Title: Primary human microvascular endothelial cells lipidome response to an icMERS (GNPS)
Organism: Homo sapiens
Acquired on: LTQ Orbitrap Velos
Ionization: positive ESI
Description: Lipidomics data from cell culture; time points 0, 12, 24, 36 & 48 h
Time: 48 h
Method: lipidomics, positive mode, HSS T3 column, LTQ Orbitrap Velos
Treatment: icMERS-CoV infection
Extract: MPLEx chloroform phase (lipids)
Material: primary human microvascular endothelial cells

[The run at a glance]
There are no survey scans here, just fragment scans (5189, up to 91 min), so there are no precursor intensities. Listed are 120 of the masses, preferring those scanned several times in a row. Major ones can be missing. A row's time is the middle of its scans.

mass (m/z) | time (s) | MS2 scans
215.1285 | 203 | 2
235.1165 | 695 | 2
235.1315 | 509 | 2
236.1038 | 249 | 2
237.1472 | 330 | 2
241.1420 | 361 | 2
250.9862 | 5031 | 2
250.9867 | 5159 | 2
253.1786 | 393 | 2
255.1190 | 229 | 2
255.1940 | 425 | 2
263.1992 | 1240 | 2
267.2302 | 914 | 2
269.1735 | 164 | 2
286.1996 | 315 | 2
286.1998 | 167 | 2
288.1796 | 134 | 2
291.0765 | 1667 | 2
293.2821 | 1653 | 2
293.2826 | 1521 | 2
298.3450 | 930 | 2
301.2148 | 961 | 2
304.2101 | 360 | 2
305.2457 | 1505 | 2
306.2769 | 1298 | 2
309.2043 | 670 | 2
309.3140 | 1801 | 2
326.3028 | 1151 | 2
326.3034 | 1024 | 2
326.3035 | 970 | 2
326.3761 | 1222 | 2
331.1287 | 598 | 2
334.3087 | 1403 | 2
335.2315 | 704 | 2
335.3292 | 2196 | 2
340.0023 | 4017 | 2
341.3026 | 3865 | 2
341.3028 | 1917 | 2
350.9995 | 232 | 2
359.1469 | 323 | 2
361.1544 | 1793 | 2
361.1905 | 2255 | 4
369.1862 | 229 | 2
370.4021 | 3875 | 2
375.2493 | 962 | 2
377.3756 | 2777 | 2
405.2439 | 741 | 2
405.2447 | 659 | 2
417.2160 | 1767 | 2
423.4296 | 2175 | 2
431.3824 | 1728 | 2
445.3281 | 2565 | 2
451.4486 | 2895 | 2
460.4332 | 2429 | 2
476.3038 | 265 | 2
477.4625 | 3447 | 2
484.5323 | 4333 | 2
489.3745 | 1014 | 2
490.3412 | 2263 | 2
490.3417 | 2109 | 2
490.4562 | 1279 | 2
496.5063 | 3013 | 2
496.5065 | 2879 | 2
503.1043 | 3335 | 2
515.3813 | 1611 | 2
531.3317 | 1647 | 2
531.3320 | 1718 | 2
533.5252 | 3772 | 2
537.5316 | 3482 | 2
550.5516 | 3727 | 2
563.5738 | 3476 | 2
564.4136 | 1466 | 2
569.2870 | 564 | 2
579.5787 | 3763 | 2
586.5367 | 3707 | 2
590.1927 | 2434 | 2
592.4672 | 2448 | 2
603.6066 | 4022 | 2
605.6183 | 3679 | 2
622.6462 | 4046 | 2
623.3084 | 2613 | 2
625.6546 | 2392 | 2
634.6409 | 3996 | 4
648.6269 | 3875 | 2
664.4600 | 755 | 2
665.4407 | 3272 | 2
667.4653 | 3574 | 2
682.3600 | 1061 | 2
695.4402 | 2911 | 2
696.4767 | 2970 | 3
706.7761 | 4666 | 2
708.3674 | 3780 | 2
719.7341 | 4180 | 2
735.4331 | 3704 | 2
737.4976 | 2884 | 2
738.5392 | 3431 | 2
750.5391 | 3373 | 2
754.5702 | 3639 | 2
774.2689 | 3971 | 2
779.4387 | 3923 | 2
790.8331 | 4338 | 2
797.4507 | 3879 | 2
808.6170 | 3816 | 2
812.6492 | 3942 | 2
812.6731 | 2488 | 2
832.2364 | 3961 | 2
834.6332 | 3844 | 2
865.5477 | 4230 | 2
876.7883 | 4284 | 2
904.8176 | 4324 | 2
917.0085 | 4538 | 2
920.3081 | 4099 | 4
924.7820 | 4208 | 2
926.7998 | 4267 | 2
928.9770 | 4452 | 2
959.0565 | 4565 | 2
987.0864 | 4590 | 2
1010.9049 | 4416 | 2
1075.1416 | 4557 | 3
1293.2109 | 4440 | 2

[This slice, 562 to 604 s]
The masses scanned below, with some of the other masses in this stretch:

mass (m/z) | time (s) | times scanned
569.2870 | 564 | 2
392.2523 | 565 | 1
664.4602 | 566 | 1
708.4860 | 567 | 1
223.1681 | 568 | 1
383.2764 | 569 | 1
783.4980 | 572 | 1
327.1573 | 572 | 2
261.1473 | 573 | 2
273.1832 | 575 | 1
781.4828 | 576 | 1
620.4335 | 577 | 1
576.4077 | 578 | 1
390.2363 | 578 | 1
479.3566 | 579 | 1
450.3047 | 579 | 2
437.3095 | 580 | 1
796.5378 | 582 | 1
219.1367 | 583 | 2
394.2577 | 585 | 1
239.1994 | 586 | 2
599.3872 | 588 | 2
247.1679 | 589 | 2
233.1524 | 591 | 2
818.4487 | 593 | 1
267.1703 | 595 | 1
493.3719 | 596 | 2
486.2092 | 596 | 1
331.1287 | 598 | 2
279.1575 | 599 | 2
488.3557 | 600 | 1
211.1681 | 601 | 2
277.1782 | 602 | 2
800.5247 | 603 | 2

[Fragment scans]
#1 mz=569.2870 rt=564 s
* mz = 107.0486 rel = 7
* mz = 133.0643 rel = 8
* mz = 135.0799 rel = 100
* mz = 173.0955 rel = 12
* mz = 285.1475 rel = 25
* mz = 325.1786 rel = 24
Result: Tentatively CC(C)(c1ccc(O)cc1)c1ccc(OCC(O)COc2ccc(C(C)(C)c3ccc(OCC4CO4)cc3)cc2)cc1 or a related isomer (C36H40O6, [M+H]+). Class: Benzene and substituted derivatives.
Peak formulas, by exact mass: 325.1786 C21H25O3+; 285.1475 C18H21O3+; 173.0955 C12H13O+; 135.0799 C9H11O+; 133.0643 C9H9O+; 107.0486 C7H7O+

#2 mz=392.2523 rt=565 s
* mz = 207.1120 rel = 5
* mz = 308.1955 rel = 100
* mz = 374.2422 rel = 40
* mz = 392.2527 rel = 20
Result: C21H34N3O4+; most likely C21H33N3O4 as [M+H]+. No structure assigned.
Peak formulas, by exact mass: 392.2527 C21H34N3O4+ precursor; 374.2422 C21H32N3O3+ (H2O lost); 308.1955 C16H26N3O3+ (C5H8O lost); 207.1120 C11H15N2O2+
Possible structures for C21H33N3O4 [M+H]+ (probability): CC(C)(C)C(=O)Nc1cc(NC(=O)C(C)(C)C)c(O)c(NC(=O)C(C)(C)C)c1 (in silico), p=0.04; CC(C)CC(=O)Nc1cc(NC(=O)CC(C)C)c(O)c(NC(=O)CC(C)C)c1 (in silico), p=0.04; CCCCC(=O)Nc1cc(NC(=O)CCCC)c(O)c(NC(=O)CCCC)c1 (in silico), p=0.03; something else, p=0.89

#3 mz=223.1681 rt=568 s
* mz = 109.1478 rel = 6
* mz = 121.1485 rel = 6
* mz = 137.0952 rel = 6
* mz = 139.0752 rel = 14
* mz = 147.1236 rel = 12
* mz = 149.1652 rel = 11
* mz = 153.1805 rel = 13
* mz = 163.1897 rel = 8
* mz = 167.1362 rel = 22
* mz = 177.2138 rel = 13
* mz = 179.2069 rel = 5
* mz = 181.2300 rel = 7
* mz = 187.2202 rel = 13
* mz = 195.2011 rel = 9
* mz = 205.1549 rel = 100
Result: Tentative composition C14H23O2+.

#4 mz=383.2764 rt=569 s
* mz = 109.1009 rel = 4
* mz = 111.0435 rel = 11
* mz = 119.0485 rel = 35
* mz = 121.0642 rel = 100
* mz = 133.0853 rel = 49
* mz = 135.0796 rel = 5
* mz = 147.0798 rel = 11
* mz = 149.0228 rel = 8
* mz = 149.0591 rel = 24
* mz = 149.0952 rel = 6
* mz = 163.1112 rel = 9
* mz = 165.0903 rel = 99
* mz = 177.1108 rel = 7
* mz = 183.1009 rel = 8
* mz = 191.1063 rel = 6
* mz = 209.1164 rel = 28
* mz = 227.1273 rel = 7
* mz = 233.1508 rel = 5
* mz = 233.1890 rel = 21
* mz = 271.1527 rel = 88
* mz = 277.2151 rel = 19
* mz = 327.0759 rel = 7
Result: [M+H]+ of C22H38O5, probably Triton X-45(n=4), CC(C)(C)CC(C)(C)c1ccc(OCCOCCOCCOCCO)cc1.
Peak formulas, by exact mass: 277.2151 C18H29O2+ from *CCOCCOc1ccc(C(C)(C)CC(C)(C)C)cc1; 271.1527 C14H23O5+ from *c1ccc(OCCOCCOCCOCCO)cc1; 233.1890 C16H25O+ from *CCOc1ccc(C(C)(C)CC(C)(C)C)cc1; 227.1273 C12H19O4+; 209.1164 C12H17O3+; 191.1063 C12H15O2+; 183.1009 C10H15O3+; 165.0903 C10H13O2+; 163.1112 C11H15O+; 149.0952 C10H13O+; 149.0591 C9H9O2+; 149.0228 C8H5O3+; 147.0798 C10H11O+; 135.0796 C9H11O+; 121.0642 C8H9O+; 119.0485 C8H7O+; 111.0435 C6H7O2+; 109.1009 C8H13+
Possible structures for C22H38O5 [M+H]+ (probability): Triton X-45(n=4), CC(C)(C)CC(C)(C)c1ccc(OCCOCCOCCOCCO)cc1, p=0.75; something else, p=0.25

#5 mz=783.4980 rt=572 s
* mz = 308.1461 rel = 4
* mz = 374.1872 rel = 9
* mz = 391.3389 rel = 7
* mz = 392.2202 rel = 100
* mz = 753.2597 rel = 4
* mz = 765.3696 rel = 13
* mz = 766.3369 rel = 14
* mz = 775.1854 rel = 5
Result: Tentative composition C42H67N6O8+. This ion alone may not settle the call.
Peak formulas, by exact mass: 392.2202 C25H30NO3+; 374.1872 C28H24N+

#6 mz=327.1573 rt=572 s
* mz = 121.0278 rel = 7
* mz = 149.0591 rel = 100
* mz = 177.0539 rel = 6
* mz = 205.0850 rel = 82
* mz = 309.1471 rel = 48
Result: Composition C20H23O4+; not identified further. Class: Organooxygen compounds.
Peak formulas, by exact mass: 309.1471 C20H21O3+ (H2O lost); 205.0850 C12H13O3+; 177.0539 C10H9O3+; 149.0591 C9H9O2+; 121.0278 C7H5O2+

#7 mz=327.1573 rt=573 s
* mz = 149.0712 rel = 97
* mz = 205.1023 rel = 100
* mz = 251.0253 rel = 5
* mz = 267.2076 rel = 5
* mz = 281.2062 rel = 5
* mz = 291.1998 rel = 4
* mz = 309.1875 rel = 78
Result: Composition C20H23O4+; not identified further. A better scan would help confirm this. Some main peaks are unassigned, so the spectrum may be mixed.

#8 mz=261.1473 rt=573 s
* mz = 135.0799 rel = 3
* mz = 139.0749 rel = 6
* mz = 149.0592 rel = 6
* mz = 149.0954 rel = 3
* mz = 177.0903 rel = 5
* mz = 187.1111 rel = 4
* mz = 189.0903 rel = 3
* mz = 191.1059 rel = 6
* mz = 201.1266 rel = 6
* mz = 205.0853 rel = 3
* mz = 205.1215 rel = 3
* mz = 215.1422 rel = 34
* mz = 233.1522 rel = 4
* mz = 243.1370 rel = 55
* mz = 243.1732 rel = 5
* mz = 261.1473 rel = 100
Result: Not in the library, but it fragments like a known compound (CCC=Cc1oc(O)c2c1CCC=C2) offset by +70.0419 = +C4H6O. So [M+H]+ of C16H20O3. The link is tentative.
Peak formulas, by exact mass: 261.1473 C16H21O3+ precursor; 243.1370 C16H19O2+ (H2O lost); 233.1522 C15H21O2+ (CO lost); 215.1422 C15H19O+ (CH2O2 lost); 205.0853 C12H13O3+ (C4H8 lost); 201.1266 C14H17O+ (C2H4O2 lost); 191.1059 C12H15O2+ (C4H6O lost); 187.1111 C13H15O+ (C3H6O2 lost); 177.0903 C11H13O2+ (C5H8O lost); 149.0954 C10H13O+; 149.0592 C9H9O2+; 139.0749 C8H11O2+; 135.0799 C9H11O+

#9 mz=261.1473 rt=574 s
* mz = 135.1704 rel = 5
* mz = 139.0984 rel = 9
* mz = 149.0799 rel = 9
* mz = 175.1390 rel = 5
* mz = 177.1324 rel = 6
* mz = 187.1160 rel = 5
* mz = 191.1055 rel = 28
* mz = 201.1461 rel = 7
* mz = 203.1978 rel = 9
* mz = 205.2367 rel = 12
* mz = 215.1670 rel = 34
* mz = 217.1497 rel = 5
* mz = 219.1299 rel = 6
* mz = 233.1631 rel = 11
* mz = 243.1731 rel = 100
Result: Composition C16H21O3+; not identified further. A better scan would help confirm this. Some main peaks are unassigned, so the spectrum may be mixed.

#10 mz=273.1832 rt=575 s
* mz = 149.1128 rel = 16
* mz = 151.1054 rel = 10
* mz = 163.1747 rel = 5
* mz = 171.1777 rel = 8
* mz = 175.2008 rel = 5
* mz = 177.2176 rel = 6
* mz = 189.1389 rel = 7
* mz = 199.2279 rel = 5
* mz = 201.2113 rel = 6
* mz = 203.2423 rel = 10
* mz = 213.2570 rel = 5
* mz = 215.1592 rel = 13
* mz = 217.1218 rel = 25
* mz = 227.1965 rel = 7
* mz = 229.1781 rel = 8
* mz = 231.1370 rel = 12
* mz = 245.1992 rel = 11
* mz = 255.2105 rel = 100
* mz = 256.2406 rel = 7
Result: Tentative composition C18H25O2+. A better scan would help confirm this. Some main peaks are unassigned, so the spectrum may be mixed.

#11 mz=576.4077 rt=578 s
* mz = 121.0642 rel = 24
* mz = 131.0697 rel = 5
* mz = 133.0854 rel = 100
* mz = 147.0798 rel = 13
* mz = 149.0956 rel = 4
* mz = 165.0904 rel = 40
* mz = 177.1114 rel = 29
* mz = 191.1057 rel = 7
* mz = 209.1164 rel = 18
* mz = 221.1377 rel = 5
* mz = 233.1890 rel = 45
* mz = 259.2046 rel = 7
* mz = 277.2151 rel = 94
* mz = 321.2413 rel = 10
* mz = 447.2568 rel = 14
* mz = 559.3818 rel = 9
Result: Tentatively Anapoe-X-114, CC(C)(C)CC(C)(C)c1ccc(OCCOCCOCCOCCOCCOCCOCCOCCO)cc1 (C30H54O9, [M+NH4]+). Class: Benzene and substituted derivatives.
Peak formulas, by exact mass: 559.3818 C30H55O9+ (NH3 lost); 447.2568 C22H39O9+; 277.2151 C18H29O2+; 259.2046 C18H27O+; 233.1890 C16H25O+; 221.1377 C10H21O5+; 209.1164 C12H17O3+; 191.1057 C12H15O2+; 177.1114 C8H17O4+; 165.0904 C10H13O2+; 149.0956 C10H13O+; 147.0798 C10H11O+; 133.0854 C6H13O3+; 131.0697 C6H11O3+; 121.0642 C8H9O+
Possible structures for C30H54O9 [M+NH4]+ (probability): Anapoe-X-114, CC(C)(C)CC(C)(C)c1ccc(OCCOCCOCCOCCOCCOCCOCCOCCO)cc1, p=0.61; something else, p=0.39

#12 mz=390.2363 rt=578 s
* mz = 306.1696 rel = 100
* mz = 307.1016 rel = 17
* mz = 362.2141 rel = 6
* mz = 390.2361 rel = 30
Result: Formula candidates: C21H32N3O4+, score 0.49.

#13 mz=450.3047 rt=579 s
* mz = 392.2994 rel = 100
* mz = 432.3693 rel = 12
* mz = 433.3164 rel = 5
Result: Formula candidates: C22H44NO8+, score 0.19.

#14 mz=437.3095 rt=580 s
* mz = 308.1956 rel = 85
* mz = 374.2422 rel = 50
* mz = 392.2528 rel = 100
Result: Tentative composition C23H41N4O4+.
Peak formulas, by exact mass: 392.2528 C21H34N3O4+ (C2H7N lost); 374.2422 C21H32N3O3+; 308.1956 C16H26N3O3+

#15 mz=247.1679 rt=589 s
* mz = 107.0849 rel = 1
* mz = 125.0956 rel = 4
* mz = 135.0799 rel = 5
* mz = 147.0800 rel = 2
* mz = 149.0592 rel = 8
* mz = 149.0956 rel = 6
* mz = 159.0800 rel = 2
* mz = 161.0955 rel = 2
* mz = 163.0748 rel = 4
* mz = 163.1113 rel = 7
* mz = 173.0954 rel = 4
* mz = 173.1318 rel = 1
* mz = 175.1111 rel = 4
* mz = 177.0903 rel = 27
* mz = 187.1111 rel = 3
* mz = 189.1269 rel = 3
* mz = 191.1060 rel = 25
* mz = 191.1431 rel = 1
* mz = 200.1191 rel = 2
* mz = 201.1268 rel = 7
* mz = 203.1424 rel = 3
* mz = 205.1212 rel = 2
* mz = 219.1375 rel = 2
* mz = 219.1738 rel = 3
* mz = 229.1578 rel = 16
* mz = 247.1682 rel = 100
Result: Composition C16H23O2+; not identified further.
Peak formulas, by exact mass: 247.1682 C16H23O2+ precursor; 229.1578 C16H21O+ (H2O lost); 219.1738 C15H23O+ (CO lost); 219.1375 C14H19O2+ (C2H4 lost); 205.1212 C13H17O2+ (C3H6 lost); 203.1424 C14H19O+ (C2H4O lost); 201.1268 C14H17O+ (C2H6O lost); 191.1431 C13H19O+ (C3H4O lost); 191.1060 C12H15O2+ (C4H8 lost); 189.1269 C13H17O+ (C3H6O lost); 187.1111 C13H15O+ (C3H8O lost); 177.0903 C11H13O2+ (C5H10 lost); 175.1111 C12H15O+ (C4H8O lost); 173.1318 C13H17+ (C3H6O2 lost); 173.0954 C12H13O+ (C4H10O lost); 163.1113 C11H15O+ (C5H8O lost); 163.0748 C10H11O2+ (C6H12 lost); 161.0955 C11H13O+ (C5H10O lost); 159.0800 C11H11O+ (C5H12O lost); 149.0956 C10H13O+ (C6H10O lost); 149.0592 C9H9O2+ (C7H14 lost); 147.0800 C10H11O+; 135.0799 C9H11O+; 125.0956 C8H13O+; 107.0849 C8H11+

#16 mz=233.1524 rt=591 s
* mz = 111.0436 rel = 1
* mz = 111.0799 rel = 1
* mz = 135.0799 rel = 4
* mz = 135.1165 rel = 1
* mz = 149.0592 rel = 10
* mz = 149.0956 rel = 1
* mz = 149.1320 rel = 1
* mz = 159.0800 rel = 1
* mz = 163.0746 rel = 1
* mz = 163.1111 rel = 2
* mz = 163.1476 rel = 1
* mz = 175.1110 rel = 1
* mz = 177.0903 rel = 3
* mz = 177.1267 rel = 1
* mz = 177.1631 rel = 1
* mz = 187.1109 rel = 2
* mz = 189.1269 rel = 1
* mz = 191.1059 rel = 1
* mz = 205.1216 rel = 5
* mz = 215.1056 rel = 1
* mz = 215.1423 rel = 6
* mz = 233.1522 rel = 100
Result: Composition C15H21O2+; not identified further.
Peak formulas, by exact mass: 233.1522 C15H21O2+ precursor; 215.1423 C15H19O+ (H2O lost); 205.1216 C13H17O2+ (C2H4 lost); 191.1059 C12H15O2+ (C3H6 lost); 189.1269 C13H17O+ (C2H4O lost); 187.1109 C13H15O+ (C2H6O lost); 177.1631 C13H21+ (C2O2 lost); 177.1267 C12H17O+ (C3H4O lost); 177.0903 C11H13O2+ (C4H8 lost); 175.1110 C12H15O+ (C3H6O lost); 163.1476 C12H19+ (C3H2O2 lost); 163.1111 C11H15O+ (C4H6O lost); 163.0746 C10H11O2+ (C5H10 lost); 159.0800 C11H11O+ (C4H10O lost); 149.1320 C11H17+ (C4H4O2 lost); 149.0956 C10H13O+ (C5H8O lost); 149.0592 C9H9O2+ (C6H12 lost); 135.1165 C10H15+ (C5H6O2 lost); 135.0799 C9H11O+ (C6H10O lost); 111.0799 C7H11O+; 111.0436 C6H7O2+

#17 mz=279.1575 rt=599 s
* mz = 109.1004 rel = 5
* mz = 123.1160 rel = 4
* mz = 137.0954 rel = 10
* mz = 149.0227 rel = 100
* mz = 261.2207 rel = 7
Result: C16H23O4+; most likely C16H22O4 as [M+H]+. No structure assigned.
Peak formulas, by exact mass: 149.0227 C8H5O3+; 137.0954 C9H13O+; 123.1160 C9H15+; 109.1004 C8H13+

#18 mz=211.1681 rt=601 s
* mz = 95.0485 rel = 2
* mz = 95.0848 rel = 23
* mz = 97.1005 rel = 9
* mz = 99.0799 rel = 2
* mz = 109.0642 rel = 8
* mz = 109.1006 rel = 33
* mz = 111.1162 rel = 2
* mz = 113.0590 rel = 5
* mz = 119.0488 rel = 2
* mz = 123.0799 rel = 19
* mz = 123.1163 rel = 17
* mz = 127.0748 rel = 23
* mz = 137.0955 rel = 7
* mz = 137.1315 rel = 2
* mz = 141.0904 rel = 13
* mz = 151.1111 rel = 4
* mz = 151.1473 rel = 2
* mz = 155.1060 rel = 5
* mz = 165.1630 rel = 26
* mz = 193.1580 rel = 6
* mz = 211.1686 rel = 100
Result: C13H23O2+; most likely C13H22O2 as [M+H]+. No structure assigned.
Peak formulas, by exact mass: 211.1686 C13H23O2+ precursor; 193.1580 C13H21O+ (H2O lost); 165.1630 C12H21+ (CH2O2 lost); 155.1060 C9H15O2+ (C4H8 lost); 151.1473 C11H19+ (C2H4O2 lost); 151.1111 C10H15O+ (C3H8O lost); 141.0904 C8H13O2+ (C5H10 lost); 137.1315 C10H17+ (C3H6O2 lost); 137.0955 C9H13O+ (C4H10O lost); 127.0748 C7H11O2+ (C6H12 lost); 123.1163 C9H15+ (C4H8O2 lost); 123.0799 C8H11O+ (C5H12O lost); 113.0590 C6H9O2+ (C7H14 lost); 111.1162 C8H15+; 109.1006 C8H13+; 109.0642 C7H9O+; 99.0799 C6H11O+; 97.1005 C7H13+; 95.0848 C7H11+; 95.0485 C6H7O+
Possible structures for C13H22O2 [M+H]+ (probability): 2-heptyl-3,4-dimethyl-2H-furan-5-one, CCCCCCCC1OC(=O)C(C)=C1C, p=0.17; 5-methyl-3-(5-methylheptyl)furan-2(5H)-one, CCC(C)CCCCC1=CC(C)OC1=O, p=0.04; 3-nonylideneoxolan-2-one, CCCCCCCCC=C1CCOC1=O, p=0.03; something else, p=0.76

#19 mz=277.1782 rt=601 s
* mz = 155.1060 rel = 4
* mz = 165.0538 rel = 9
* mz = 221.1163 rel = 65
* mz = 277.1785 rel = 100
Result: Composition C17H25O3+; not identified further.
Peak formulas, by exact mass: 277.1785 C17H25O3+ precursor; 221.1163 C13H17O3+ (C4H8 lost); 165.0538 C9H9O3+; 155.1060 C9H15O2+

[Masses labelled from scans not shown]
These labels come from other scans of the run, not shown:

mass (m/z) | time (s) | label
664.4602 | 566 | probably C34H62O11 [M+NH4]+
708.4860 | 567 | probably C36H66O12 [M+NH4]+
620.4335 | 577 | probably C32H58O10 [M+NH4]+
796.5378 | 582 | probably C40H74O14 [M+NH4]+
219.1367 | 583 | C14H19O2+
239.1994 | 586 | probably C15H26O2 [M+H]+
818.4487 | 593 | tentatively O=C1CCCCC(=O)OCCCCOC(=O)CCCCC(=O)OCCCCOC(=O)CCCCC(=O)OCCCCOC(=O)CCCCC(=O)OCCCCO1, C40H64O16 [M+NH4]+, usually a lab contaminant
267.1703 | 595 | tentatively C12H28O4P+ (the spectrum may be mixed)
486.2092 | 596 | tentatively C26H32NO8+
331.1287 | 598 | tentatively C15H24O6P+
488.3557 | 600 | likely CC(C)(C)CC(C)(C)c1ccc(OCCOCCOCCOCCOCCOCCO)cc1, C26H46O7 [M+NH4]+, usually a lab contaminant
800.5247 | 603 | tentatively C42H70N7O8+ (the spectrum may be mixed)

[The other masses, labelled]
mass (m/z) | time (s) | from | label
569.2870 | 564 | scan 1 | tentatively CC(C)(c1ccc(O)cc1)c1ccc(OCC(O)COc2ccc(C(C)(C)c3ccc(OCC4CO4)cc3)cc2)cc1 or an isomer, C36H40O6 [M+H]+, usually a lab contaminant
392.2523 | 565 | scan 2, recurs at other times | probably C21H33N3O4 [M+H]+ (perhaps background, or a peak's tail)
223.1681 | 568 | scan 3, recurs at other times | tentatively C14H23O2+ (perhaps background, or a peak's tail)
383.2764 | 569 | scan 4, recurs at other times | likely Triton X-45(n=4), C22H38O5 [M+H]+, usually a lab contaminant (perhaps background, or a peak's tail)
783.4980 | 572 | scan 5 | tentatively C42H67N6O8+
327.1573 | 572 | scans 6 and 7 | C20H23O4+
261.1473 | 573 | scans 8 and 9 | probably C16H20O3 [M+H]+
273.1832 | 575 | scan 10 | tentatively C18H25O2+ (the spectrum may be mixed)
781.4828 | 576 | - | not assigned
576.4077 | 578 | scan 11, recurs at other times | tentatively Anapoe-X-114, C30H54O9 [M+NH4]+, usually a lab contaminant (perhaps background, or a peak's tail)
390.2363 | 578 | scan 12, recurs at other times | not assigned (perhaps background, or a peak's tail)
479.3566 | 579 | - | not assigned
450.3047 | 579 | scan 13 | not assigned
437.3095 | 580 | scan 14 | tentatively C23H41N4O4+
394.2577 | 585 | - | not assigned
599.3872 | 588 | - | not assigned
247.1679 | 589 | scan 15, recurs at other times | C16H23O2+ (perhaps background, or a peak's tail)
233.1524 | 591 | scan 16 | C15H21O2+
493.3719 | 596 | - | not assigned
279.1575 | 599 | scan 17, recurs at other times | probably C16H22O4 [M+H]+ (perhaps background, or a peak's tail)
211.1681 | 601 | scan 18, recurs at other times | probably C13H22O2 [M+H]+ (perhaps background, or a peak's tail)
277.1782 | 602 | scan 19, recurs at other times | C17H25O3+ (perhaps background, or a peak's tail)